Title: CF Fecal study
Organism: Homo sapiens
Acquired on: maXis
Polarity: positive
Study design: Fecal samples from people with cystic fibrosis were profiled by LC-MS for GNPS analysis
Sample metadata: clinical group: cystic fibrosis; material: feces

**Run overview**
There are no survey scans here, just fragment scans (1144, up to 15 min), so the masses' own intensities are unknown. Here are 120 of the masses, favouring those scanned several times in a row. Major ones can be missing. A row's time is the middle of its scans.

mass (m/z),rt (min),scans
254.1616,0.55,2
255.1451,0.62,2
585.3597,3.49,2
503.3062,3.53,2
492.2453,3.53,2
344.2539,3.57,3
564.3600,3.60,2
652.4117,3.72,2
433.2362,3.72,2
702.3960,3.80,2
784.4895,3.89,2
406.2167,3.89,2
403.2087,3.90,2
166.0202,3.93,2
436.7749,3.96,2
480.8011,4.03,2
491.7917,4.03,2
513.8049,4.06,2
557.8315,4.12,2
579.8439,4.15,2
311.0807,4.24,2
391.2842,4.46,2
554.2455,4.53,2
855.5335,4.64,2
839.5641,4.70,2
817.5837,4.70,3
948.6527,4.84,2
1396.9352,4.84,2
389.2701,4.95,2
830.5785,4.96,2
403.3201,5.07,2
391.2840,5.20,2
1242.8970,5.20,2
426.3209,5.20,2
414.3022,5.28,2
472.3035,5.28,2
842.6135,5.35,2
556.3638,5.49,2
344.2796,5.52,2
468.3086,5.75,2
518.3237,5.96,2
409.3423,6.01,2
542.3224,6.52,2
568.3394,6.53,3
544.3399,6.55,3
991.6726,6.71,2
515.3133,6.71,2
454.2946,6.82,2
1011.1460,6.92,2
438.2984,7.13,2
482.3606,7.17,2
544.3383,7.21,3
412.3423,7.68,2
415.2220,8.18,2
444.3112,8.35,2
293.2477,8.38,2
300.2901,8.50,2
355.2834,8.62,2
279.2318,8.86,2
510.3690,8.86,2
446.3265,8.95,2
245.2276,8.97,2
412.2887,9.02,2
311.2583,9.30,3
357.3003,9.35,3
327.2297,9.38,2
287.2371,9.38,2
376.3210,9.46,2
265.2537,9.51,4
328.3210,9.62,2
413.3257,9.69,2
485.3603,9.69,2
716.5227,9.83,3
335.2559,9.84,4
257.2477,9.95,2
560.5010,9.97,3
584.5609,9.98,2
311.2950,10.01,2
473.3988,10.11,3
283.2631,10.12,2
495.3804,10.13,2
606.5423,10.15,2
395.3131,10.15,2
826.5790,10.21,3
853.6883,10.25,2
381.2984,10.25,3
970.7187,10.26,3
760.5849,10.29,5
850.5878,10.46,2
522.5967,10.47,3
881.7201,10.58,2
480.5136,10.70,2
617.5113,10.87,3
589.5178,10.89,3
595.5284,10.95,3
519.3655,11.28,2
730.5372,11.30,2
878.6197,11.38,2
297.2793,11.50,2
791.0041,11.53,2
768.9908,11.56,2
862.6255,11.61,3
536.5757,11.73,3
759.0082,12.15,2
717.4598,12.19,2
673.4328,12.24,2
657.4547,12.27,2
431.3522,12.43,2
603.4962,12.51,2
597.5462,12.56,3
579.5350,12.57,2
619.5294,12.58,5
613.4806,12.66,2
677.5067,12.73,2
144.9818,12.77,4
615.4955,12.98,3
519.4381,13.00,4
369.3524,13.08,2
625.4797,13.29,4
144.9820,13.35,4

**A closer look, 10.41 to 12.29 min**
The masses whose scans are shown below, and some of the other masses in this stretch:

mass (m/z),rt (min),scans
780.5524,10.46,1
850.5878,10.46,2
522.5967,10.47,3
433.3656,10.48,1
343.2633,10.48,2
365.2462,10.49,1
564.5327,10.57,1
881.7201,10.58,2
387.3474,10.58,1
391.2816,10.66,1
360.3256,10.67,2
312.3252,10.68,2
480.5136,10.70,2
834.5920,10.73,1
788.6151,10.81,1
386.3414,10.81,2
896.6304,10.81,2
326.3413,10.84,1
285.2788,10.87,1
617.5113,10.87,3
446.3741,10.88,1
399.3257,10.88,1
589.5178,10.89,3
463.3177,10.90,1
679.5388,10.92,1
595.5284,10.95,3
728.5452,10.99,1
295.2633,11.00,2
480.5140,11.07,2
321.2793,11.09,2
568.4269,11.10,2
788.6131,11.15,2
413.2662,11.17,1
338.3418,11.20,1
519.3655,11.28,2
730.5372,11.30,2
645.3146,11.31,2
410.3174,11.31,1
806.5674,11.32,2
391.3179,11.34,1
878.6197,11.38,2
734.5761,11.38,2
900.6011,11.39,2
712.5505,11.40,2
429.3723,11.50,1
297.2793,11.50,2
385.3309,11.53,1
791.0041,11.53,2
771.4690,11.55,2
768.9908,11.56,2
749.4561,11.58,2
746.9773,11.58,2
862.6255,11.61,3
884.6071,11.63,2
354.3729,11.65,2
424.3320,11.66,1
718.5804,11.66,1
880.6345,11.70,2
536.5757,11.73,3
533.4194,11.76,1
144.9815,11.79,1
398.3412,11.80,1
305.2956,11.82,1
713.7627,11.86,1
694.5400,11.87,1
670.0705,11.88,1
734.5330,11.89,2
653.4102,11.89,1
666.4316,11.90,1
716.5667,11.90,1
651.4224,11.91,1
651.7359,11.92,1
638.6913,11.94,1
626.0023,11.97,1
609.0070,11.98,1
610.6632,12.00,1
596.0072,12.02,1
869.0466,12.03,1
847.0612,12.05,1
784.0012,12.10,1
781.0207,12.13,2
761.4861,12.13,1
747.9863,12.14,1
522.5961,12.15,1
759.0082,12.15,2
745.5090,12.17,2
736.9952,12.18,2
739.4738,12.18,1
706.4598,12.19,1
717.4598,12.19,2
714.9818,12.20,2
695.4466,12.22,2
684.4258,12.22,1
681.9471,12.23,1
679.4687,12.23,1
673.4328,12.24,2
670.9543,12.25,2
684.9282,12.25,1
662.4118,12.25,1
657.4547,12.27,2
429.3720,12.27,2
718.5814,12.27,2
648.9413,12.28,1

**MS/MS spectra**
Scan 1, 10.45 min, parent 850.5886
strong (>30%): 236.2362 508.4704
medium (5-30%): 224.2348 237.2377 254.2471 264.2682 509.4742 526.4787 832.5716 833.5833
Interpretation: Tentatively the lipid Hex2Cer 32:1;O3 (C44H83NO14, [M+H]+).
Peak formulas, by exact mass:
- 833.5833 C44H83NO13+•
- 832.5716 C44H82NO13+ loss of H2O
- 526.4787 C32H64NO4+
- 508.4704 C32H62NO3+
- 264.2682 C18H34N+
- 254.2471 C16H32NO+
- 236.2362 C16H30N+

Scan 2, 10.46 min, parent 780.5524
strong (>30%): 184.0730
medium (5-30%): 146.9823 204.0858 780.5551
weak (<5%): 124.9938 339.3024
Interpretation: C44H79NO8P+; most likely C44H78NO8P as [M+H]+. No structure assigned. Class: Glycerophospholipids.
Peak formulas, by exact mass:
- 780.5551 precursor
- 339.3024 C25H39+
- 204.0858 C8H14NO5+
- 184.0730 C5H15NO4P+

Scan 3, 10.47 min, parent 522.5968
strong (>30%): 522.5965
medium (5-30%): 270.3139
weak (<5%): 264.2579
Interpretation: The ion is C36H76N+. Class: Organonitrogen compounds. A better scan would help confirm this.
Peak formulas, by exact mass:
- 522.5965 precursor
- 270.3139 C18H40N+

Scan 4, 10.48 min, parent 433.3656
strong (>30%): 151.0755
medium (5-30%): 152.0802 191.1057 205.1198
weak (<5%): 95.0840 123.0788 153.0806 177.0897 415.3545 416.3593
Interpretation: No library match. Tentative formulas, best first: C28H49O3+ 0.72; C23H49N2O5+ 0.09. If C28H49O3+: assigned ions: 415.3545 C28H47O2+, 191.1057 C12H15O2+, 151.0755 C9H11O2+.

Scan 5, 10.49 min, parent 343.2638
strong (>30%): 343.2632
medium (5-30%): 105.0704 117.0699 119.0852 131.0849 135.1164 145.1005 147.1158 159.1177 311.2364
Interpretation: Tentatively the lipid FA 22:6 methyl ester (C23H34O2, [M+H]+).
Peak formulas, by exact mass:
- 343.2632 precursor
- 311.2364 C22H31O+ loss of CH4O
- 147.1158 C11H15+
- 145.1005 C11H13+
- 135.1164 C10H15+
- 131.0849 C10H11+
- 119.0852 C9H11+
- 117.0699 C9H9+
- 105.0704 C8H9+

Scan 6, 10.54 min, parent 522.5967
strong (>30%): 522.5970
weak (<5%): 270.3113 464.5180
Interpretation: Ion formula probably C36H76N+. A better scan would help confirm this.

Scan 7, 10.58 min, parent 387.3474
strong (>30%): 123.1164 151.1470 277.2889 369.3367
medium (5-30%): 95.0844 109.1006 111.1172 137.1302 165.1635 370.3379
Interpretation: Tentatively the lipid MG 20:0 (C23H46O4, [M+H]+).
Peak formulas, by exact mass:
- 369.3367 C23H45O3+ loss of H2O
- 277.2889 C20H37+
- 165.1635 C12H21+
- 151.1470 C11H19+
- 123.1164 C9H15+
- 111.1172 C8H15+
- 109.1006 C8H13+
- 95.0844 C7H11+

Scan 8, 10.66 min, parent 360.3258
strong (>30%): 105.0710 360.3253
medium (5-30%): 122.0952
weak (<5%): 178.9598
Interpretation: Ion formula probably C24H42NO+.

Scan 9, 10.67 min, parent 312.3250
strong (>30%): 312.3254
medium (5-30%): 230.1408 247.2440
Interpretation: Ion formula probably C20H42NO+. A better scan would help confirm this.

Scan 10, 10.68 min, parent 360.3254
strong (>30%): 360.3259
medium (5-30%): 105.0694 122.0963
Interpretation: Ion formula probably C24H42NO+.
Peak formulas, by exact mass:
- 360.3259 precursor
- 122.0963 C8H12N+
- 105.0694 C8H9+

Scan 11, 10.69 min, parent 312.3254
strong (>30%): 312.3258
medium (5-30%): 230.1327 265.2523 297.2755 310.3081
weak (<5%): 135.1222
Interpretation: Ion formula probably C20H42NO+.

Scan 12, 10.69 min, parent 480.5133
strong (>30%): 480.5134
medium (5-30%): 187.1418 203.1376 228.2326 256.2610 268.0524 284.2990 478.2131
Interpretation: The ion is C32H66NO+. A better scan would help confirm this.

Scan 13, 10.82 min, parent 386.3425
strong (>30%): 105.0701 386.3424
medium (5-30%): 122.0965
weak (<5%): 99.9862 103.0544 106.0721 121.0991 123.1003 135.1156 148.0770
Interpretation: Tentatively the lipid FA 18:1 amide of phenethylamine (C26H43NO, [M+H]+).
Peak formulas, by exact mass:
- 386.3424 precursor
- 135.1156 C10H15+
- 122.0965 C8H12N+
- 105.0701 C8H9+
- 103.0544 C8H7+

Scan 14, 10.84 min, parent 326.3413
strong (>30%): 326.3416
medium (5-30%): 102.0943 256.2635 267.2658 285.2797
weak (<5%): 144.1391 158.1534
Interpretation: The ion is C21H44NO+.

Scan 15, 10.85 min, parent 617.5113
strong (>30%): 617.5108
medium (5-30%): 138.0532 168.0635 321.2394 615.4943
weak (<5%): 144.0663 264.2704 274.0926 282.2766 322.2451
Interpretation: The ion is C37H70NaO5+. A better scan would help confirm this.

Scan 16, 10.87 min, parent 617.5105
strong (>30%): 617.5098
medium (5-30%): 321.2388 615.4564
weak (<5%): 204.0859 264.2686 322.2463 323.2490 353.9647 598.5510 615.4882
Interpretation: The ion is C37H70NaO5+. A better scan would help confirm this.

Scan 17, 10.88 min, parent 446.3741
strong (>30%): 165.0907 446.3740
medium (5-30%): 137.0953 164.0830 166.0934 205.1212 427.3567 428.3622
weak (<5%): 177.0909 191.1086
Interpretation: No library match. Tentative formulas, best first: C27H48N3O2+ 0.89. The first would be C27H47N3O2 as [M+H]+. If C27H48N3O2+: assigned product ions: 428.3622 C27H46N3O+, 205.1212 C13H17O2+, 177.0909 C11H13O2+, 165.0907 C10H13O2+, 137.0953 C9H13O+.

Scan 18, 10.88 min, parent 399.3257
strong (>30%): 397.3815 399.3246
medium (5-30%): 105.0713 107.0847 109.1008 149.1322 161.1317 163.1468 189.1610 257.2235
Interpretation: Ion formula probably C27H43O2+.

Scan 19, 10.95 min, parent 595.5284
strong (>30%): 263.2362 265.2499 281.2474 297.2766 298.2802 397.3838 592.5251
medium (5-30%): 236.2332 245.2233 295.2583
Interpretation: C37H71O5+; most likely C37H70O5 as [M+H]+. No structure assigned.

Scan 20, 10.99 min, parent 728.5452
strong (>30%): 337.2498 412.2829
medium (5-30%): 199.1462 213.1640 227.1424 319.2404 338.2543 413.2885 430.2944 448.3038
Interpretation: C44H74NO7+; most likely C44H73NO7 as [M+H]+. No structure assigned.
Peak formulas, by exact mass:
- 448.3038 C26H42NO5+
- 430.2944 C26H40NO4+
- 412.2829 C26H38NO3+
- 337.2498 C24H33O+
- 319.2404 C24H31+
- 227.1424 C16H19O+
- 213.1640 C16H21+
Candidates for C44H73NO7 [M+H]+, with the chance of each:
- CCCCCC=CCC=CCCCCCCCC(=O)OC1CCC2(C)C(C1)CC(O)C1C2CC(O)C2(C)C(C(C)CCC(=O)NCC(=O)O)CCC12, p=59%
- CCCCCCC(O)CC=CCCCCCCCC(=O)OC1CCC2(C)C(CCC3C2CC(=O)C2(C)C(C(C)CCC(=O)NCC(=O)O)CCC32)C1 (in silico), p=3%
- something else, p=38%

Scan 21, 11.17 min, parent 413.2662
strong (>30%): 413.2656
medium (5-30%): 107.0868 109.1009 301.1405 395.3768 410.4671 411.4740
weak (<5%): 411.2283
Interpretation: C24H38NaO4+; most likely C24H38O4 as [M+Na]+. No structure assigned.

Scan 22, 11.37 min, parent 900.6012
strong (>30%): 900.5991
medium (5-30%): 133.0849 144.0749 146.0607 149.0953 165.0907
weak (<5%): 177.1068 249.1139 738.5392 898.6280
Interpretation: Tentatively the lipid Hex2Cer 34:1;O3 (C46H87NO14, [M+Na]+). This ion alone may not settle the call.
Peak formulas, by exact mass:
- 900.5991 precursor
- 249.1139 C17H15NO+•
- 165.0907 C10H13O2+
- 149.0953 C10H13O+
- 146.0607 C9H8NO+
- 133.0849 C6H13O3+

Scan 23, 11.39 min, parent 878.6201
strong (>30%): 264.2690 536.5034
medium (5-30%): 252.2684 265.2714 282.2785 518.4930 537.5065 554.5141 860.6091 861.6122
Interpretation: Appears at about the same time as scan 22, and together they fit one molecule, C46H87NO14, as [M+Na]+ there and [M+H]+ here. Tentatively the lipid Hex2Cer 34:1;O3 (C46H87NO14, [M+H]+).
Peak formulas, by exact mass:
- 861.6122 C46H87NO13+•
- 860.6091 C46H86NO13+ loss of H2O
- 554.5141 C34H68NO4+
- 536.5034 C34H66NO3+
- 518.4930 C34H64NO2+
- 282.2785 C18H36NO+
- 264.2690 C18H34N+
- 252.2684 C17H34N+

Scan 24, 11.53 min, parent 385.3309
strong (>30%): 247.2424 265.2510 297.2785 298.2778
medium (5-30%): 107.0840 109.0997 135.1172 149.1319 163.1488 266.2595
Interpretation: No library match. Tentative formulas, best first: C23H45O4+ 0.44. Fragments with one fitting formula: 149.1319 C11H17+, 135.1172 C10H15+.

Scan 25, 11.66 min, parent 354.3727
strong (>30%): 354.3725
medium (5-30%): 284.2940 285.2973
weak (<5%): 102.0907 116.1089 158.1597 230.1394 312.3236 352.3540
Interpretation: C23H48NO+; most likely C23H47NO as [M+H]+. No structure assigned. Class: Fatty Acyls.
Peak formulas, by exact mass:
- 354.3725 precursor
- 312.3236 C20H42NO+ loss of C3H6
- 284.2940 C18H38NO+ loss of C5H10
- 102.0907 C5H12NO+

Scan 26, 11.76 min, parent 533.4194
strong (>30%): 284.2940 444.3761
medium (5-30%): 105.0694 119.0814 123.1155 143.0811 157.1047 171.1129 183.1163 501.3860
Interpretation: Ion formula probably C33H57O5+. Much of the strong signal is not assigned to this ion.

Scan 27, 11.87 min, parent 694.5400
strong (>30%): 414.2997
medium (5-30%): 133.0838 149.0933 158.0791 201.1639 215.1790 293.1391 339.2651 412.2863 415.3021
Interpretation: Ion formula probably C44H72NO5+.
Peak formulas, by exact mass:
- 414.2997 C26H40NO3+
- 293.1391 C16H21O5+
- 215.1790 C16H23+
- 201.1639 C15H21+

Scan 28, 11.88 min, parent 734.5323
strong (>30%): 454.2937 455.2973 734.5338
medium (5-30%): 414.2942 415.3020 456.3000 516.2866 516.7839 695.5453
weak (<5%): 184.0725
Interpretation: Tentatively CCCCCC=CCC=CCCCCCCCC(=O)OC1CCC2(C)C(CCC3C2CC(O)C2(C)C(C(C)CCC(=O)NCC(=O)O)CCC32)C1 or a related isomer (C44H73NO6, [M+Na]+). Class: Steroids and steroid derivatives.
Peak formulas, by exact mass:
- 734.5338 precursor
- 415.3020 C21H44NaO6+

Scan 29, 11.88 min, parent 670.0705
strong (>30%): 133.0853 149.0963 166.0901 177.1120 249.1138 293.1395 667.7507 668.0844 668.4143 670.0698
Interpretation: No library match. No confident formula. Fragments with one fitting formula: 149.0963 C10H13O+.

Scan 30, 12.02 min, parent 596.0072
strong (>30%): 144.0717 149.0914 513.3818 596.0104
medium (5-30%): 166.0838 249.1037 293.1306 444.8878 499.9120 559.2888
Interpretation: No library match. No confident formula. Fragments with one fitting formula: 149.0914 C5H13N2O3+.

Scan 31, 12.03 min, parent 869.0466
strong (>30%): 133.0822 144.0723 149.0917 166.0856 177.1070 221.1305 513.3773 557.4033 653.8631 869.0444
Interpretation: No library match. No confident formula. Fragments with one fitting formula: 149.0917 C5H13N2O3+.

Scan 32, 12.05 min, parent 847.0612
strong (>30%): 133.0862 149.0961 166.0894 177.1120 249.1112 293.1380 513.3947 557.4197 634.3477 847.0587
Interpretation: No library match. No confident formula. Fragments with one fitting formula: 149.0961 C10H13O+, 133.0862 C6H13O3+.

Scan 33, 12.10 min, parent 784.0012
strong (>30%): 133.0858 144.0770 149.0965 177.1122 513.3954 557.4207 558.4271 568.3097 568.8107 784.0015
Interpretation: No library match. No confident formula. Fragments with one fitting formula: 149.0965 C10H13O+, 133.0858 C6H13O3+.

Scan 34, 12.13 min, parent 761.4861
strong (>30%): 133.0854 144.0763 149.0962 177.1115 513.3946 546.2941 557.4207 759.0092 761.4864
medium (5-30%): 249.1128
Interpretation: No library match. No confident formula. Fragments with one fitting formula: 149.0962 C10H13O+, 144.0763 C5H10N3O2+.

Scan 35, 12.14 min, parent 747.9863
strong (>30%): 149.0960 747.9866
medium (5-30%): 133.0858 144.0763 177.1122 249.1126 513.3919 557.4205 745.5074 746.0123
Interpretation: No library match. No confident formula. Fragments with one fitting formula: 149.0960 C10H13O+, 144.0763 C5H10N3O2+, 133.0858 C6H13O3+.

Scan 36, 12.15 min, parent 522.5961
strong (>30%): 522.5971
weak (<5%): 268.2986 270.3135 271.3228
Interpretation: The ion is C36H76N+. Class: Organonitrogen compounds.
Peak formulas, by exact mass:
- 522.5971 precursor
- 270.3135 C18H40N+
- 268.2986 C18H38N+

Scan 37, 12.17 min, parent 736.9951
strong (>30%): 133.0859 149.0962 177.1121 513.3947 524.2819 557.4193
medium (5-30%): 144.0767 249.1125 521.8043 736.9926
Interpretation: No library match. No confident formula. Fragments with one fitting formula: 149.0962 C10H13O+, 133.0859 C6H13O3+.

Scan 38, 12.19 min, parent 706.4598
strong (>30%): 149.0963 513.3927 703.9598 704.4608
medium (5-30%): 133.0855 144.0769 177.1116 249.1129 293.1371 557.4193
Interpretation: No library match. No confident formula. Fragments with one fitting formula: 149.0963 C10H13O+.

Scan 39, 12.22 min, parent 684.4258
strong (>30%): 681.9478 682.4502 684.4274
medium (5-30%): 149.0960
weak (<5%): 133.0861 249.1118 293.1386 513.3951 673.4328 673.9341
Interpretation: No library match. No confident formula. Fragments with one fitting formula: 149.0960 C10H13O+, 133.0861 C6H13O3+.

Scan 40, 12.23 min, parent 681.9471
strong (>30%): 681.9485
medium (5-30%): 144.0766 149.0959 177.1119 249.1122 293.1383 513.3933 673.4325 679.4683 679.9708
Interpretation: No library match. No confident formula.

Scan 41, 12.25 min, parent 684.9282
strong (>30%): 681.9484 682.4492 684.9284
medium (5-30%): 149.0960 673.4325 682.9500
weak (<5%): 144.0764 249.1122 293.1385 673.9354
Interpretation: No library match. No confident formula. Fragments with one fitting formula: 149.0960 C10H13O+.

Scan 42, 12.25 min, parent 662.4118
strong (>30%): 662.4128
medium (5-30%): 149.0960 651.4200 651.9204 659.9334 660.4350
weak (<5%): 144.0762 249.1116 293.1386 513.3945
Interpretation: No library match. No confident formula. Fragments with one fitting formula: 149.0960 C10H13O+, 144.0762 C5H10N3O2+.

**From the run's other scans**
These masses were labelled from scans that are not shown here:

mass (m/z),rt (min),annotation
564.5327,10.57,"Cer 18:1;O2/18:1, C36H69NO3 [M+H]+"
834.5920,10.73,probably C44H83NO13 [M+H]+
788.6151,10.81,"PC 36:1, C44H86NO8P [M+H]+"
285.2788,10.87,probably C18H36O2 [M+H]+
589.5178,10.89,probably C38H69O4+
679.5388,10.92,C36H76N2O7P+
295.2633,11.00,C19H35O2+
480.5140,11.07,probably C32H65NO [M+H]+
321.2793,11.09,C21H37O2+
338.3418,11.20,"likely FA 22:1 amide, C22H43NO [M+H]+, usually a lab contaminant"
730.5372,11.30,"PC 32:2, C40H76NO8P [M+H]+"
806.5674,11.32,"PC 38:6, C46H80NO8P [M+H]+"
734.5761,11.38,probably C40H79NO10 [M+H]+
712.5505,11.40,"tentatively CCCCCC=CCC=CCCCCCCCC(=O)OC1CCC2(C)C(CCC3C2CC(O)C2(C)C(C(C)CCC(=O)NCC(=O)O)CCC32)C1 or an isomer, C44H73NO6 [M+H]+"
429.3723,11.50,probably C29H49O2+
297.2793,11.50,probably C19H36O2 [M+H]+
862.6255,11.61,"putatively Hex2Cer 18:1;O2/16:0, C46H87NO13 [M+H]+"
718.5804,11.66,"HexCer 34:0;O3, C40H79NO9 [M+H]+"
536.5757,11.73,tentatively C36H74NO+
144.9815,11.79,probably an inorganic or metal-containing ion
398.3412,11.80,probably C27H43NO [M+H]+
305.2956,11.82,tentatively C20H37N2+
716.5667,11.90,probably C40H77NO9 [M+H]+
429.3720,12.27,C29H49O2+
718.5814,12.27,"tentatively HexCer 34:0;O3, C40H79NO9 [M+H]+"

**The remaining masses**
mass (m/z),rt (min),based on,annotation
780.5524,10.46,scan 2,probably C44H78NO8P [M+H]+
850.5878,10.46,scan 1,"tentatively Hex2Cer 32:1;O3, C44H83NO14 [M+H]+"
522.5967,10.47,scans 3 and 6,probably C36H76N+
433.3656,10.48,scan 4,unknown
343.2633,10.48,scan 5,"tentatively FA 22:6 methyl ester, C23H34O2 [M+H]+"
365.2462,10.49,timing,probably [M+Na]+ of the molecule that gives 343.2633 (tentatively FA 22:6 methyl ester)
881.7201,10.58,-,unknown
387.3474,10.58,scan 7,"tentatively MG 20:0, C23H46O4 [M+H]+"
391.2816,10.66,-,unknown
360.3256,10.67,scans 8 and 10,tentatively C24H42NO+
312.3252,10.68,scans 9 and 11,tentatively C20H42NO+
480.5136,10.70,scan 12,probably C32H66NO+
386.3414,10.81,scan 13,"tentatively FA 18:1 amide of phenethylamine, C26H43NO [M+H]+"
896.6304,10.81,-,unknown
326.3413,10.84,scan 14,probably C21H44NO+
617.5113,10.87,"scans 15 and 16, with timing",probably [M+Na]+ of the molecule that gives 595.5284 (C37H70O5)
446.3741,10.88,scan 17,unknown
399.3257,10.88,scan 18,tentatively C27H43O2+
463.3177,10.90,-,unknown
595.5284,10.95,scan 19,probably C37H70O5 [M+H]+
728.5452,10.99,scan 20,probably C44H73NO7 [M+H]+
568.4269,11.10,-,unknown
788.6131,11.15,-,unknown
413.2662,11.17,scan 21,probably C24H38O4 [M+Na]+
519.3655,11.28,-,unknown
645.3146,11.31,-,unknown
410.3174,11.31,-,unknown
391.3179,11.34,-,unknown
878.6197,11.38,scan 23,"tentatively Hex2Cer 34:1;O3, C46H87NO14 [M+H]+"
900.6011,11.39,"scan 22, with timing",probably [M+Na]+ of the molecule that gives 878.6197 (tentatively Hex2Cer 34:1;O3)
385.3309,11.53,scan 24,unknown
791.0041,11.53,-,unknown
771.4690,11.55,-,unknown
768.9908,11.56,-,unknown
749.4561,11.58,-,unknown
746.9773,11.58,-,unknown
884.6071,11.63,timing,probably [M+Na]+ of the molecule that gives 862.6255 (putatively Hex2Cer 18:1;O2/16:0)
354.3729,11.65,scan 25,probably C23H47NO [M+H]+
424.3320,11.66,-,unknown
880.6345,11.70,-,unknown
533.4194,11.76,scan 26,tentatively C33H57O5+ (the spectrum may be mixed)
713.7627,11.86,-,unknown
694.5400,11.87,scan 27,tentatively C44H72NO5+
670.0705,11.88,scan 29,unknown
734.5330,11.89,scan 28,"tentatively CCCCCC=CCC=CCCCCCCCC(=O)OC1CCC2(C)C(CCC3C2CC(O)C2(C)C(C(C)CCC(=O)NCC(=O)O)CCC32)C1 or an isomer, C44H73NO6 [M+Na]+"
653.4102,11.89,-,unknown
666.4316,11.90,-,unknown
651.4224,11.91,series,"probably a PEG-type polymer or detergent, one of a series 44.026 Da apart in neutral mass"
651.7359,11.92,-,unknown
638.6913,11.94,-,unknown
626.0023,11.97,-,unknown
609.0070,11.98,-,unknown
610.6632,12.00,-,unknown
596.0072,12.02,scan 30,unknown
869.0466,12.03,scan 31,unknown
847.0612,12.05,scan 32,unknown
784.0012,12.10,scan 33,unknown
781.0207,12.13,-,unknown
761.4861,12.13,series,"probably a PEG-type polymer or detergent, one of a series 44.026 Da apart in neutral mass"
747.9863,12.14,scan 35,unknown
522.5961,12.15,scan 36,C36H76N+
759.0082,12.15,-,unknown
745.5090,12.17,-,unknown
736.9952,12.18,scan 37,unknown
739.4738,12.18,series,"probably a PEG-type polymer or detergent, one of a series 44.026 Da apart in neutral mass"
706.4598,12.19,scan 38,unknown
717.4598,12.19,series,"probably a PEG-type polymer or detergent, one of a series 44.026 Da apart in neutral mass"
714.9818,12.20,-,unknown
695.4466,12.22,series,"probably a PEG-type polymer or detergent, one of a series 44.026 Da apart in neutral mass"
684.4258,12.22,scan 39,unknown
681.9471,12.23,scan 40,unknown
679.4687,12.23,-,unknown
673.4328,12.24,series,"probably a PEG-type polymer or detergent, one of a series 44.026 Da apart in neutral mass"
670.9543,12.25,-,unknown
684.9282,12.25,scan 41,unknown
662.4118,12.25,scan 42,unknown
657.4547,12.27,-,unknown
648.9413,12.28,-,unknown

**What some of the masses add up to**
- At 10.48 min, 2 masses probably come from one molecule, tentatively FA 22:6 methyl ester (C23H34O2): 343.2633 [M+H]+ and 365.2462 [M+Na]+.
- At 10.95 min, 2 masses probably come from one molecule, C37H70O5: 595.5284 [M+H]+ and 617.5113 [M+Na]+.
- At 11.38 min, 2 masses probably come from one molecule, tentatively Hex2Cer 34:1;O3 (C46H87NO14): 878.6197 [M+H]+ and 900.6011 [M+Na]+.
- At 11.61 min, 2 masses probably come from one molecule, putatively Hex2Cer 18:1;O2/16:0 (C46H87NO13): 862.6255 [M+H]+ and 884.6071 [M+Na]+.